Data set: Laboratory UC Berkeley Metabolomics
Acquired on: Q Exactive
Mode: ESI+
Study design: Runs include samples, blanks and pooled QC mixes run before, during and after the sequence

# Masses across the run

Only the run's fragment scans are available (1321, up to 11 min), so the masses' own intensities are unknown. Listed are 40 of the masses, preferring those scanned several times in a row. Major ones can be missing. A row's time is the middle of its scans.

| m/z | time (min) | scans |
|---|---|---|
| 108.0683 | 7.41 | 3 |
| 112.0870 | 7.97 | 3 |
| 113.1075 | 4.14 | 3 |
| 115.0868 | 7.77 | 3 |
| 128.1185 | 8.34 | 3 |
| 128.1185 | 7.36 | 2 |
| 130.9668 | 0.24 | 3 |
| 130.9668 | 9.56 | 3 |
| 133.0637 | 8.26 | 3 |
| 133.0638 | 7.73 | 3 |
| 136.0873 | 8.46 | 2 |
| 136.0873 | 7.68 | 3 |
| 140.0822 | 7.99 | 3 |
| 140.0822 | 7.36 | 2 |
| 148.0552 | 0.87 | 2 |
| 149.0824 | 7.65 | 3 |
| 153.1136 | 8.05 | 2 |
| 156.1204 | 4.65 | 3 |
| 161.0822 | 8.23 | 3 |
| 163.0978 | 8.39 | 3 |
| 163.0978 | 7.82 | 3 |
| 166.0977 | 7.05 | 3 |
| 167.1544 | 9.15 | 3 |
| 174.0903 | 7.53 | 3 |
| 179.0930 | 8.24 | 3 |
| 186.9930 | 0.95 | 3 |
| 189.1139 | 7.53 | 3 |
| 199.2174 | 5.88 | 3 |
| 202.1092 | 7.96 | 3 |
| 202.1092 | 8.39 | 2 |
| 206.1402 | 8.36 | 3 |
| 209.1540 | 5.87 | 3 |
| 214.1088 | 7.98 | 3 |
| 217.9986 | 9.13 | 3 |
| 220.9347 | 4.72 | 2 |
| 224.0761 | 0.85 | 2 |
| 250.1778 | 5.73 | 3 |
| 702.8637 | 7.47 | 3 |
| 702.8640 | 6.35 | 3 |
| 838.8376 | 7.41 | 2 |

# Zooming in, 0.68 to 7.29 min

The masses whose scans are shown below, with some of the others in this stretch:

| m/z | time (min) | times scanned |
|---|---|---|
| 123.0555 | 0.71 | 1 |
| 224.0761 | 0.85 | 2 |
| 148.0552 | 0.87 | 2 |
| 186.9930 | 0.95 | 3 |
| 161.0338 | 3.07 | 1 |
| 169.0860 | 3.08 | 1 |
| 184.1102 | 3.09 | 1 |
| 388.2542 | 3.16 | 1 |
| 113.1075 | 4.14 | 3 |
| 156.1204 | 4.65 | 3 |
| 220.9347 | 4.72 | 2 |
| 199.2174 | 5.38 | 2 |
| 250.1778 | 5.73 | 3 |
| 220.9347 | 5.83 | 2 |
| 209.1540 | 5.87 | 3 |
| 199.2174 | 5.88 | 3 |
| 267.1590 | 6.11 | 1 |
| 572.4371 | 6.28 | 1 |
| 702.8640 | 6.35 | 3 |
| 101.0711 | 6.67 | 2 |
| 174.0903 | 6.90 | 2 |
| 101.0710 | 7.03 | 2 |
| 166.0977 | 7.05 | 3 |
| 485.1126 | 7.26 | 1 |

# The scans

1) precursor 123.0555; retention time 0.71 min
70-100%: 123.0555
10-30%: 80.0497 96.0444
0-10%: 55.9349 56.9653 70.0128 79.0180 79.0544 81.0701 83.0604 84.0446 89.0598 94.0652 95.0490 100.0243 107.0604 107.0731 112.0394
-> Likely formula C6H6N2O ([M+H]+, ion C6H7N2O+).
Possible structures for C6H6N2O [M+H]+ (probability): Nicotinamide, NC(=O)c1cccnc1: 0.43; Isonicotinamide, NC(=O)c1ccncc1: 0.11; 5H-imidazo[2,1-b][1,3]oxazine, C1=COc2nccn2C1: 0.05; something else: 0.41
Peaks: 79.0180: C5H3O+ (loss of CH4N2); 80.0497: C5H6N+ (loss of HNCO); 84.0446: C4H6NO+ (loss of C2HN); 96.0444: C5H6NO+ (loss of HCN); 123.0555: C6H7N2O+ (precursor)

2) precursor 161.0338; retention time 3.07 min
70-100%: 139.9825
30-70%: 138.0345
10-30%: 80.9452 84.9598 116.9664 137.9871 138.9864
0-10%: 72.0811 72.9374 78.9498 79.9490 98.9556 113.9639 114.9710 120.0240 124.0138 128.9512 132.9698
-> Reads as inorganic or metal-containing ion.

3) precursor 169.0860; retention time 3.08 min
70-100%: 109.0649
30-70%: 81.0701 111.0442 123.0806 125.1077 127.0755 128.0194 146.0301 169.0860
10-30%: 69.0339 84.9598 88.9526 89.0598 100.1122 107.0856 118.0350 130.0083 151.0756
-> Likely formula C9H12O3 ([M+H]+, ion C9H13O3+).
Possible structures for C9H12O3 [M+H]+ (probability): 3,5-dimethyl-5-(2-oxopropyl)furan-2-one, CC(=O)CC1(C)C=C(C)C(=O)O1: 0.13; 3-methyl-2-(3-oxobutyl)-2H-furan-5-one, CC(=O)CCC1OC(=O)C=C1C: 0.08; CC(=O)CCC1=C(C)COC1=O (in silico): 0.07; CC(=O)CC1OC(=O)C(C)=C1C (in silico): 0.03; something else: 0.69
Peaks: 69.0339: C4H5O+; 81.0701: C6H9+ (loss of C3H4O3); 89.0598: C4H9O2+ (loss of C5H4O); 107.0856: C8H11+ (loss of CH2O3); 109.0649: C7H9O+ (loss of C2H4O2); 111.0442: C6H7O2+ (loss of C3H6O); 123.0806: C8H11O+ (loss of CH2O2); 127.0755: C7H11O2+ (loss of C2H2O); 151.0756: C9H11O2+ (loss of H2O); 169.0860: C9H13O3+ (precursor)

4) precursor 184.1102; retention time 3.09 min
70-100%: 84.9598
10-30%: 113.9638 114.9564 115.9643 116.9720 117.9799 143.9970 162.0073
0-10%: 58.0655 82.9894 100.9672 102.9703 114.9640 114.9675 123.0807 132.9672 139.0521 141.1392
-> Fragments with one fitting formula: 123.0807 C8H11O+, 58.0655 C3H8N+.

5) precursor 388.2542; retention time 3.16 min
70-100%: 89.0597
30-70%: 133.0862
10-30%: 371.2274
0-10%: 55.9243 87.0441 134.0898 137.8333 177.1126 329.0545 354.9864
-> C16H34O9, seen as [M+NH4]+; assigned to Octaethylene glycol, OCCOCCOCCOCCOCCOCCOCCOCCO.
Possible structures for C16H34O9 [M+NH4]+ (probability): Octaethylene glycol, OCCOCCOCCOCCOCCOCCOCCOCCO: 0.90; something else: 0.10
Peaks: 87.0441: C4H7O2+; 89.0597: C4H9O2+; 133.0862: C6H13O3+; 177.1126: C8H17O4+; 371.2274: C16H35O9+ (loss of NH3)

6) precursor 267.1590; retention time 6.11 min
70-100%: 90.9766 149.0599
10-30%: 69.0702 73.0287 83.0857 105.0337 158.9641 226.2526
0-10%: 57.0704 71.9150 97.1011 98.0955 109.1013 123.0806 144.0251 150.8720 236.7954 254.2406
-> Likely formula C15H22O4 ([M+H]+, ion C15H23O4+).
Possible structures for C15H22O4 [M+H]+ (probability): 2-(2-butoxyethoxy)ethyl benzoate, CCCCOCCOCCOC(=O)c1ccccc1: 0.52; something else: 0.48
Peaks: 57.0704: C4H9+; 69.0702: C5H9+; 73.0287: C3H5O2+; 83.0857: C6H11+; 97.1011: C7H13+; 105.0337: C7H5O+; 109.1013: C8H13+; 123.0806: C8H11O+; 149.0599: C9H9O2+

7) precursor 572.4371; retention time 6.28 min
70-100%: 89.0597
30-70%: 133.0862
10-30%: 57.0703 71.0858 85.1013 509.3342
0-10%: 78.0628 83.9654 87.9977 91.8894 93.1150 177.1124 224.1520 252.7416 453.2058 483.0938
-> Likely formula C28H58O10 ([M+NH4]+, ion C28H62NO10+).
Possible structures for C28H58O10 [M+NH4]+ (probability): CCCCCCCCCCOCCOCCOCCOCCOCCOCCOCCOCCOCCO: 0.53; CC(C)CCCCCCCOCCOCCOCCOCCOCCOCCOCCOCCOCCO: 0.04; something else: 0.43
Peaks: 57.0703: C4H9+; 71.0858: C5H11+; 85.1013: C6H13+; 89.0597: C4H9O2+; 133.0862: C6H13O3+; 177.1124: C8H17O4+

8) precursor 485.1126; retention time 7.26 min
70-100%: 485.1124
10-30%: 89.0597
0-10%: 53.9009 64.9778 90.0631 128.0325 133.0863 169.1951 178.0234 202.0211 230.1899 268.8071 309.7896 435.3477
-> Composition C23H21F3N2NaO3S+; not identified further. This ion alone may not settle the call.

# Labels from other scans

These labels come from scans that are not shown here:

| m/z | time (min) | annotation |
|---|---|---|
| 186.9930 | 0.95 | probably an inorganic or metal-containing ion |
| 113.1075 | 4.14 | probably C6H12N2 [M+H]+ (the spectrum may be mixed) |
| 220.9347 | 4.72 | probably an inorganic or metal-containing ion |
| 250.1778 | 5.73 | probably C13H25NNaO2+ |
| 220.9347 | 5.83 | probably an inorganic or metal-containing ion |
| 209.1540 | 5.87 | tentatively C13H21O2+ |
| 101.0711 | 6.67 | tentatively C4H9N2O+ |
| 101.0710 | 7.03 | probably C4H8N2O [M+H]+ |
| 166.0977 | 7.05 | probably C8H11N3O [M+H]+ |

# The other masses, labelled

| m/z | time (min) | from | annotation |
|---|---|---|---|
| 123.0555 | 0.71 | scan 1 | probably C6H6N2O [M+H]+ |
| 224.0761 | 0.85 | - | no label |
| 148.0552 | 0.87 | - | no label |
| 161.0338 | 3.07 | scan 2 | probably an inorganic or metal-containing ion |
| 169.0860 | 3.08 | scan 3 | probably C9H12O3 [M+H]+ |
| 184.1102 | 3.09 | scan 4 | no label |
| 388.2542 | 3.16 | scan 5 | Octaethylene glycol, C16H34O9 [M+NH4]+, usually a lab contaminant |
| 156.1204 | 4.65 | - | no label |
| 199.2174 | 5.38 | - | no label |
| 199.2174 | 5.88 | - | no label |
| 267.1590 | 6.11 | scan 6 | probably C15H22O4 [M+H]+ |
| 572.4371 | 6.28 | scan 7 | probably C28H58O10 [M+NH4]+ |
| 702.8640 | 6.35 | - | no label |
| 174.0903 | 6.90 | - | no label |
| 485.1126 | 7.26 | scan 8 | probably C23H21F3N2NaO3S+ |